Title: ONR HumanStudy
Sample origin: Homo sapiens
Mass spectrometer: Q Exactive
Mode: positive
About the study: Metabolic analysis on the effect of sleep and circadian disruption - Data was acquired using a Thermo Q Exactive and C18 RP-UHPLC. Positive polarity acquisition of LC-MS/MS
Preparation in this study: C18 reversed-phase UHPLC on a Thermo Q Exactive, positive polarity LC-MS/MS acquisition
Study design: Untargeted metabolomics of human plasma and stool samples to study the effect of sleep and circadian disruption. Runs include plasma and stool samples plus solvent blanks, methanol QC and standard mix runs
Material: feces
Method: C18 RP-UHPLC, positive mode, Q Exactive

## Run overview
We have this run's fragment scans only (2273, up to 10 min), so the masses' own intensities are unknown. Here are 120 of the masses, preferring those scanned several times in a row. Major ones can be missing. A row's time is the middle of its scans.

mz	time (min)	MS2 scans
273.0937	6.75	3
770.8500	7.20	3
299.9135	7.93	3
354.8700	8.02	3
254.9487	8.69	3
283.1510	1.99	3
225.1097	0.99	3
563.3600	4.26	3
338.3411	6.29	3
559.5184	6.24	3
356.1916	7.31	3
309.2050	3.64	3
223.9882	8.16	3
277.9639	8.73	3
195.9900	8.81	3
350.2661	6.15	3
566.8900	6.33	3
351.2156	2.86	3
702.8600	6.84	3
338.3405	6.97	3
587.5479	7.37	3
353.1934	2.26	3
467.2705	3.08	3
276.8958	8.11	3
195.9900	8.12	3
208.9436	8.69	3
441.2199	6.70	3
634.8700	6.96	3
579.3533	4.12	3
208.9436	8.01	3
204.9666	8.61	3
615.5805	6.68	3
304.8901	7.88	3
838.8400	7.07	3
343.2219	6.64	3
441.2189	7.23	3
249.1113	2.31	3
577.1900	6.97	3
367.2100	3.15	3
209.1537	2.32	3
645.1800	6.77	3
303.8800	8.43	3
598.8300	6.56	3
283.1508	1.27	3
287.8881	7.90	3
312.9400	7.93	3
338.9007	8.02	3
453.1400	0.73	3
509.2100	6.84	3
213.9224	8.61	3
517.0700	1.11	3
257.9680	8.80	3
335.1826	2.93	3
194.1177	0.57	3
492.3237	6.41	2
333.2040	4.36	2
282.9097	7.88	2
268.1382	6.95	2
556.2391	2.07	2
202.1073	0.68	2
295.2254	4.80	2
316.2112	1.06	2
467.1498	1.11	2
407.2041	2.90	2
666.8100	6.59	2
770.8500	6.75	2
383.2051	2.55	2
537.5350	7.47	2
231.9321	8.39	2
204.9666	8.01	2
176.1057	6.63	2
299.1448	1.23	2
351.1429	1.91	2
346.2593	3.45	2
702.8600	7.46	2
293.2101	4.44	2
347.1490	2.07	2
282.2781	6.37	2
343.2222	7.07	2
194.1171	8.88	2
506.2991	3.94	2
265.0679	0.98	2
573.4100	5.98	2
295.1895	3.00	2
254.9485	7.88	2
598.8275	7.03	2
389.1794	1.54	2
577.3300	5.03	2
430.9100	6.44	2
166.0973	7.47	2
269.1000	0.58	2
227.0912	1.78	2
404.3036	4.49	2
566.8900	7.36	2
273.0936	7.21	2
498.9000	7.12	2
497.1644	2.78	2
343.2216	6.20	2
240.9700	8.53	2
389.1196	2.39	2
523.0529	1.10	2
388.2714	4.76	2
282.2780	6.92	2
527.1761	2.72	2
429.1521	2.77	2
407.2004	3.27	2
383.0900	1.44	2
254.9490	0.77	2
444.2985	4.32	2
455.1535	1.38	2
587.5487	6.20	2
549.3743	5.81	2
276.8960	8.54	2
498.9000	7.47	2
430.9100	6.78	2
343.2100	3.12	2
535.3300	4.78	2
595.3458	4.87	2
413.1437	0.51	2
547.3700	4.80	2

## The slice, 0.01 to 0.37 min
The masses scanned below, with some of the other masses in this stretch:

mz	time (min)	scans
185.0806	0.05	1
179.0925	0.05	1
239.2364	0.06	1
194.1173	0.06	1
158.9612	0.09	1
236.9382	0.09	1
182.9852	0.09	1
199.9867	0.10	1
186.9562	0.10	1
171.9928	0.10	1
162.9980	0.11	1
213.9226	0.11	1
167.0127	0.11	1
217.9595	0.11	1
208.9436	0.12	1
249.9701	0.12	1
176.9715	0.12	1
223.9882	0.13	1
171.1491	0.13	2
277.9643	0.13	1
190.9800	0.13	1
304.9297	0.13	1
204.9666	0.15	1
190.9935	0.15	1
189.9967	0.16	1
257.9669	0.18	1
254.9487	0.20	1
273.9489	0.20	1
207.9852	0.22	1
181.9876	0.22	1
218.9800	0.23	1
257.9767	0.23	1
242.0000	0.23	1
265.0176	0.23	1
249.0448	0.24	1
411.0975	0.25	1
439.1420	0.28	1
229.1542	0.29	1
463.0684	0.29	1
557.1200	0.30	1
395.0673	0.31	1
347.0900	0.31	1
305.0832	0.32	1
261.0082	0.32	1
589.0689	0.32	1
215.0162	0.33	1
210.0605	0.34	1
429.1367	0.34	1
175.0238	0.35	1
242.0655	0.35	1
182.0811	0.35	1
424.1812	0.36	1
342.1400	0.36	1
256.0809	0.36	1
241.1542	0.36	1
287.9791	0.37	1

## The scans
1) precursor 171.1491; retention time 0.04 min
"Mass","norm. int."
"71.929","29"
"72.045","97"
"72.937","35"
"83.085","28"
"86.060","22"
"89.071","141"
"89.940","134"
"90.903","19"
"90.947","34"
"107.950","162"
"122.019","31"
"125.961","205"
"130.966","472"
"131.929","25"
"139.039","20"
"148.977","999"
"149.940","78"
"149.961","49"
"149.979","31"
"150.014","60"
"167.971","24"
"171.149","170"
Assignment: Ion formula probably C9H19N2O+. This scan alone may not settle the call. Some main peaks are unassigned, so the spectrum may be mixed.

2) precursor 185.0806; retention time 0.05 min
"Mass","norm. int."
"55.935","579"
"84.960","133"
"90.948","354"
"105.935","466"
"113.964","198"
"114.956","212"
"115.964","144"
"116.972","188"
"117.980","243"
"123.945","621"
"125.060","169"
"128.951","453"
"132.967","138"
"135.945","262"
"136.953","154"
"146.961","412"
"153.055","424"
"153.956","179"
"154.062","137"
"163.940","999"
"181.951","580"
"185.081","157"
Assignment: Reads as inorganic or metal-containing ion. (p = 0.80)

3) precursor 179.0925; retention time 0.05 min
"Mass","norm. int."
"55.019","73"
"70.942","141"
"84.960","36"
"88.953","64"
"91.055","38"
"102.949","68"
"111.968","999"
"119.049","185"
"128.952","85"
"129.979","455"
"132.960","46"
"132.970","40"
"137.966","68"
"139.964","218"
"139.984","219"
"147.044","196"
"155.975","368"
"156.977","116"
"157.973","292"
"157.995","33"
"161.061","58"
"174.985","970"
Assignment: Composition C8H11N4O+; not identified further. This scan alone may not settle the call. Some main peaks are unassigned, so the spectrum may be mixed.

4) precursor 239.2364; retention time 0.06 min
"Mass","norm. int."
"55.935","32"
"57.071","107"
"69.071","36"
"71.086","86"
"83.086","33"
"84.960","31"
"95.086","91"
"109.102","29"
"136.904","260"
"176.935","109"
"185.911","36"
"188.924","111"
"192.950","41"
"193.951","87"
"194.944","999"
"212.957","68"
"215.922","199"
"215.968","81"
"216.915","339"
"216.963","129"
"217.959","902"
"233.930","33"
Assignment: Composition C16H31O+; not identified further. This scan alone may not settle the call. Some main peaks are unassigned, so the spectrum may be mixed.

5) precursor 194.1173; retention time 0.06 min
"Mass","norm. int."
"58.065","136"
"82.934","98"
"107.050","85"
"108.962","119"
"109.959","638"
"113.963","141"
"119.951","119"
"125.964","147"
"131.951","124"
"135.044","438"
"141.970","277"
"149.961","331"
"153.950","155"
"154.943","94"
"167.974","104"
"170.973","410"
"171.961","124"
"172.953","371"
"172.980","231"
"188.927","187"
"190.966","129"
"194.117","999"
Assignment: Ion formula probably C11H16NO2+. Some main peaks are unassigned, so the spectrum may be mixed.

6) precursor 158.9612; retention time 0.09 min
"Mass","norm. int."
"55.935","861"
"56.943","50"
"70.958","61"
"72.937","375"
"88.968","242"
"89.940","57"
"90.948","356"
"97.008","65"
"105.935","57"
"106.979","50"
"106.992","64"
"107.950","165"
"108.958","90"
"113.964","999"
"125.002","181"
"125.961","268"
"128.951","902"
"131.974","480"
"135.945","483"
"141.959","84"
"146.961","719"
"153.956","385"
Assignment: Reads as inorganic or metal-containing ion. (p = 0.80)

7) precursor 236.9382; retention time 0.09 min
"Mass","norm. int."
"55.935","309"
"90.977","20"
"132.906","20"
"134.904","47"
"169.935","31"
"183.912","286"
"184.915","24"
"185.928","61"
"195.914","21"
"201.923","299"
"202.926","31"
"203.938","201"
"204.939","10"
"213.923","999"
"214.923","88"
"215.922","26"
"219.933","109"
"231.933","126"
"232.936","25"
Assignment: Reads as inorganic or metal-containing ion. (p = 0.80)

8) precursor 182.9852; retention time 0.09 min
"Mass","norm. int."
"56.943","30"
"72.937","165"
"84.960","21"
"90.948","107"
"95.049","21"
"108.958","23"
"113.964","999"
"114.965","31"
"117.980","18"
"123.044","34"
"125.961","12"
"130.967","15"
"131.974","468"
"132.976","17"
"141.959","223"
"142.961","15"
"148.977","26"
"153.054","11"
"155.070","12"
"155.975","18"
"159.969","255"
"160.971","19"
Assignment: Reads as inorganic or metal-containing ion. (p = 0.80)

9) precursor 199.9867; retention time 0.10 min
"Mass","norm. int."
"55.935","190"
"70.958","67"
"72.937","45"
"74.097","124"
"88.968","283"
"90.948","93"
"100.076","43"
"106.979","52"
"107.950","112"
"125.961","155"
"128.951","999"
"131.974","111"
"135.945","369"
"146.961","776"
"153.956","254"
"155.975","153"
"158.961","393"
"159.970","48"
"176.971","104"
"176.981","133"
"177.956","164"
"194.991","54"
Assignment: Reads as inorganic or metal-containing ion. (p = 0.80)

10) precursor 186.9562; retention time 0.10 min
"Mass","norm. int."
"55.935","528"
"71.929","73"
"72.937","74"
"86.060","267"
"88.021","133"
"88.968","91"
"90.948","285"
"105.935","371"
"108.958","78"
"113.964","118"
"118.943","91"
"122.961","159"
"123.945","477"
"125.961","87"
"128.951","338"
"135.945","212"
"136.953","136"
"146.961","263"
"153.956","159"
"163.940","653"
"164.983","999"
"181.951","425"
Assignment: Reads as inorganic or metal-containing ion. (p = 0.80)

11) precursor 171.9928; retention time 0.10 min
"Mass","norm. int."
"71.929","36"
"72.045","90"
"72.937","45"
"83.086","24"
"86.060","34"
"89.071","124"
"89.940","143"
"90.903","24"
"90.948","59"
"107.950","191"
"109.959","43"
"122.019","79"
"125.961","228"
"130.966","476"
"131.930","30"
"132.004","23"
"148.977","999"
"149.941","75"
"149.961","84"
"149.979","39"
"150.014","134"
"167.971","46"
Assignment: Reads as inorganic or metal-containing ion. (p = 0.80)

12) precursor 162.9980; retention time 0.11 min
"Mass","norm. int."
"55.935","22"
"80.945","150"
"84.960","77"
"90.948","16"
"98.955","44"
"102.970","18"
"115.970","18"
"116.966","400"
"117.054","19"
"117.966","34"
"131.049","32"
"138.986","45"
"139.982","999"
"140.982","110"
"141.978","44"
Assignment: Reads as inorganic or metal-containing ion. (p = 0.80)

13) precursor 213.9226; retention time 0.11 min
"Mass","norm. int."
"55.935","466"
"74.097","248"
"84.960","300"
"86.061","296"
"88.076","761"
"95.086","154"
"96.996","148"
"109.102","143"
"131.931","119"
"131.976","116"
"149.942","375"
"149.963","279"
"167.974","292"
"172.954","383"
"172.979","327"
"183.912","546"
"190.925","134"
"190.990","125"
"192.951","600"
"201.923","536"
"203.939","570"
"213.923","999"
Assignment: Reads as inorganic or metal-containing ion. (p = 0.80)

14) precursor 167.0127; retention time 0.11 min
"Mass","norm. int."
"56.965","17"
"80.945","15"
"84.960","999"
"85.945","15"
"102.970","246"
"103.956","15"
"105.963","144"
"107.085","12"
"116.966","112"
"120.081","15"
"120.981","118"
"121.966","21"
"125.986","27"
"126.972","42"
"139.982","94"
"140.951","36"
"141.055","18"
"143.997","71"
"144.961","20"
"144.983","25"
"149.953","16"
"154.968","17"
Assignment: Reads as inorganic or metal-containing ion. (p = 0.80)

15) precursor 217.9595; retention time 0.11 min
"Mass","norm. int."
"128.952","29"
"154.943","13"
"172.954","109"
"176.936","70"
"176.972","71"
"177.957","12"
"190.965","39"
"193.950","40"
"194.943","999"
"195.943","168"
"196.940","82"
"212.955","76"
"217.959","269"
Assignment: Reads as inorganic or metal-containing ion. (p = 0.80)

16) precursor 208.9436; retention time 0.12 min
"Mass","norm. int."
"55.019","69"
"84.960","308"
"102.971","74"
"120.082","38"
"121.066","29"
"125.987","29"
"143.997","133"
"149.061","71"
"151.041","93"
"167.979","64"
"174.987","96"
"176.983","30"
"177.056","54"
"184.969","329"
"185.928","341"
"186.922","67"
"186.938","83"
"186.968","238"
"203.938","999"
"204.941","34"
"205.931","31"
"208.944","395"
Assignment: Reads as inorganic or metal-containing ion. (p = 0.80)

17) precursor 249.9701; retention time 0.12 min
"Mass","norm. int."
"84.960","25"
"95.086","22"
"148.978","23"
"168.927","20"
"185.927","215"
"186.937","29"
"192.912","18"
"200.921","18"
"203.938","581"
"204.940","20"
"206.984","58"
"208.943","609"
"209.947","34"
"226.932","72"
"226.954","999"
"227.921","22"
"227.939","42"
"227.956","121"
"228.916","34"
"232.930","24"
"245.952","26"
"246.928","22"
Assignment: Reads as inorganic or metal-containing ion. (p = 0.80)

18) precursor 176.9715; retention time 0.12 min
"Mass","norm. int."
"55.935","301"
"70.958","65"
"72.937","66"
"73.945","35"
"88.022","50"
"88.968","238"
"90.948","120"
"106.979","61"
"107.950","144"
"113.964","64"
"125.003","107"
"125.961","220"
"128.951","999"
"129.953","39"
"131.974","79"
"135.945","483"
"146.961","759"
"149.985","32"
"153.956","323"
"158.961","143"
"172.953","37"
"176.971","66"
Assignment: Reads as inorganic or metal-containing ion. (p = 0.80)

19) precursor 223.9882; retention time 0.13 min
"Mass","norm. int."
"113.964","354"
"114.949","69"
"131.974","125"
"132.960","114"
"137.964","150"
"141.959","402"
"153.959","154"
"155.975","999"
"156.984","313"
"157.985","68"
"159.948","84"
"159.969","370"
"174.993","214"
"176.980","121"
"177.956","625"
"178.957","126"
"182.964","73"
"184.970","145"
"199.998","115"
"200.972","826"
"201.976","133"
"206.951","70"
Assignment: Reads as inorganic or metal-containing ion. (p = 0.80)

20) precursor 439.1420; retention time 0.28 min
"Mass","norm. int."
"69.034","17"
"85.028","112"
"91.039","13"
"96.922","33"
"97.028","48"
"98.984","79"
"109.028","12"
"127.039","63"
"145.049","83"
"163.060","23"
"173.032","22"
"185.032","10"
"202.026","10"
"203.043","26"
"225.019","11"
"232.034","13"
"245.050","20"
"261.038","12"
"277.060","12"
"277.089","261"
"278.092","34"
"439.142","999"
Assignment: Ion C15H28NaO13+, likely [M+Na]+ of C15H28O13; structure open. (p = 0.90).
Peak formulas, by exact mass:
  439.142 C15H28NaO13+ (precursor)
  277.089 C9H18NaO8+
  245.050 C6H13O10+
  163.060 C6H11O5+
  145.049 C6H9O4+
  127.039 C6H7O3+
  109.028 C6H5O2+
  97.028 C5H5O2+
  91.039 C3H7O3+
  85.028 C4H5O2+
  69.034 C4H5O+

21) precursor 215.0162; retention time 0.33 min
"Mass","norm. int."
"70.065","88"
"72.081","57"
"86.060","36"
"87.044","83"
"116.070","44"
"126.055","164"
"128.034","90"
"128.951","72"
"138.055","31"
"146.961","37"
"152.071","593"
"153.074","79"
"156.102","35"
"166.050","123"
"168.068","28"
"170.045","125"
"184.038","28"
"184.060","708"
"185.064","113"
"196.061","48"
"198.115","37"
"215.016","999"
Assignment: By mass alone: 87.044 C4H7O2+.

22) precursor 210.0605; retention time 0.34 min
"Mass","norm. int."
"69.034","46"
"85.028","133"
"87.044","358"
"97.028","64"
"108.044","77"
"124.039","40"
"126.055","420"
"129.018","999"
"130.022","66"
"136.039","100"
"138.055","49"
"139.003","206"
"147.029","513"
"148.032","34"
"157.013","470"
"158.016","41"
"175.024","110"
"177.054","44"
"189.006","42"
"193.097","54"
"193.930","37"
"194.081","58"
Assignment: Ion C6H12NO7+, likely [M+NH4]+ of C6H8O7; structure open. (p = 0.96).
Peak formulas, by exact mass:
  175.024 C6H7O6+ (loss of H2O + NH3)
  157.013 C6H5O5+ (loss of 2 H2O + NH3)
  147.029 C5H7O5+ (loss of CH5NO2)
  129.018 C5H5O4+
  97.028 C5H5O2+
  87.044 C4H7O2+
  85.028 C4H5O2+
  69.034 C4H5O+
Structure candidates for C6H8O7 [M+NH4]+, most likely first:
  Citric acid, O=C(O)CC(O)(CC(=O)O)C(=O)O 49%
  3,5,6-trihydroxy-4-oxooxane-2-carboxylic acid, O=C1C(O)C(O)OC(C(=O)O)C1O 4%
  Glucaro-1,4-lactone, O=C1OC(C(O)C(=O)O)C(O)C1O 4%
  2-(dioxiran-3-ylmethyl)-2-hydroxybutanedioic acid, O=C(O)CC(O)(CC1OO1)C(=O)O 3%
  not listed 40%

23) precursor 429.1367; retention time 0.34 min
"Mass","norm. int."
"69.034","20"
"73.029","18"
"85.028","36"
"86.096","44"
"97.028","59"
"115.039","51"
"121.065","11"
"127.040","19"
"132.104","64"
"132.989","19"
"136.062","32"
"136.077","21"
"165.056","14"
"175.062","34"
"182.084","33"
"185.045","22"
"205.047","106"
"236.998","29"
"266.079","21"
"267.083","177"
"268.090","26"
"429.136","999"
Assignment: Neutral losses: C6H10O5 to 267.083. By mass alone: 115.039 C5H7O3+, 86.096 C5H12N+, 73.029 C3H5O2+. Possible markers: 86.096 (leucine or isoleucine immonium).

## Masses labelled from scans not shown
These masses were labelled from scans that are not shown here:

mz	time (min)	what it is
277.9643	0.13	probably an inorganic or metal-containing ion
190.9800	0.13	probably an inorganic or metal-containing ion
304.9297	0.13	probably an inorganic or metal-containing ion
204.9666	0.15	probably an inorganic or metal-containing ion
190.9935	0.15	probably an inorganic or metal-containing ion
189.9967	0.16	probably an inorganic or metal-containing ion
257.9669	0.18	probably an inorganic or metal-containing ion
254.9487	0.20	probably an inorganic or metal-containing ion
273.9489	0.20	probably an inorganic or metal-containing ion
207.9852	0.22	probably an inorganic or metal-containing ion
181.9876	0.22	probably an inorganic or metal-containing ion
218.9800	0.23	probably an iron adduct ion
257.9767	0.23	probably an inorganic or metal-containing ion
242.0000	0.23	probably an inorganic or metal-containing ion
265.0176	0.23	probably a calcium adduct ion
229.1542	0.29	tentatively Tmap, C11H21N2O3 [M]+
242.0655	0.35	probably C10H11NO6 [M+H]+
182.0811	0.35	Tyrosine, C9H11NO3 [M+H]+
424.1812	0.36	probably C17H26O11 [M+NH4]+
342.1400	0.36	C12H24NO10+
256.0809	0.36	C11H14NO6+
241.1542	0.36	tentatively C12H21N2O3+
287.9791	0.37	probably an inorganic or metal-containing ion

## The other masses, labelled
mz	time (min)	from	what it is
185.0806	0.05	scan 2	probably an inorganic or metal-containing ion
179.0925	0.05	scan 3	probably C8H11N4O+ (the spectrum may be mixed)
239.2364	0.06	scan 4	probably C16H31O+ (the spectrum may be mixed)
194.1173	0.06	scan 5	tentatively C11H16NO2+ (the spectrum may be mixed)
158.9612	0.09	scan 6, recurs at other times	probably an inorganic or metal-containing ion (perhaps background, or a peak's tail)
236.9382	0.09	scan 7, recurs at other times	probably an inorganic or metal-containing ion (perhaps background, or a peak's tail)
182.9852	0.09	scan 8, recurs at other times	probably an inorganic or metal-containing ion (perhaps background, or a peak's tail)
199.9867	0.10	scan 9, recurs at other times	probably an inorganic or metal-containing ion (perhaps background, or a peak's tail)
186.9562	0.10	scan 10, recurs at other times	probably an inorganic or metal-containing ion (perhaps background, or a peak's tail)
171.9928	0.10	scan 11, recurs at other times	probably an inorganic or metal-containing ion (perhaps background, or a peak's tail)
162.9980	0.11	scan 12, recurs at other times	probably an inorganic or metal-containing ion (perhaps background, or a peak's tail)
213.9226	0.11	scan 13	probably an inorganic or metal-containing ion
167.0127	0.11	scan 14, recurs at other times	probably an inorganic or metal-containing ion (perhaps background, or a peak's tail)
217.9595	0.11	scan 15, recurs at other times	probably an inorganic or metal-containing ion (perhaps background, or a peak's tail)
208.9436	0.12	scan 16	probably an inorganic or metal-containing ion
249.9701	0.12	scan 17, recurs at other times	probably an inorganic or metal-containing ion (perhaps background, or a peak's tail)
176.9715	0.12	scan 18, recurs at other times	probably an inorganic or metal-containing ion (perhaps background, or a peak's tail)
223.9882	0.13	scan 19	probably an inorganic or metal-containing ion
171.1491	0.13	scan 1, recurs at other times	tentatively C9H19N2O+ (the spectrum may be mixed) (perhaps background, or a peak's tail)
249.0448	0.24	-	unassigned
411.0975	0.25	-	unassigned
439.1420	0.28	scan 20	probably C15H28O13 [M+Na]+
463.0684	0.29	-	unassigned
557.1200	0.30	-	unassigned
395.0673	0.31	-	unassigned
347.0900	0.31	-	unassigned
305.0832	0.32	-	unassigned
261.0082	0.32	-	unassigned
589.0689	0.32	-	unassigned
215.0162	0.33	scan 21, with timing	probably [M+Na]+ of the molecule that gives 210.0605 (C6H8O7)
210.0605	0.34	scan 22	probably C6H8O7 [M+NH4]+
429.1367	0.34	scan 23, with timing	probably [M+Na]+ of the molecule that gives 424.1812 (C17H26O11)
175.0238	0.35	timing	probably [M+H-H2O]+ of the molecule that gives 210.0605 (C6H8O7)

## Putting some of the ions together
- At 0.34 min, 3 masses probably come from one molecule, C6H8O7: 210.0605 [M+NH4]+, 215.0162 [M+Na]+ and 175.0238 [M+H-H2O]+.
- At 0.36 min, 2 masses probably come from one molecule, C17H26O11: 424.1812 [M+NH4]+ and 429.1367 [M+Na]+.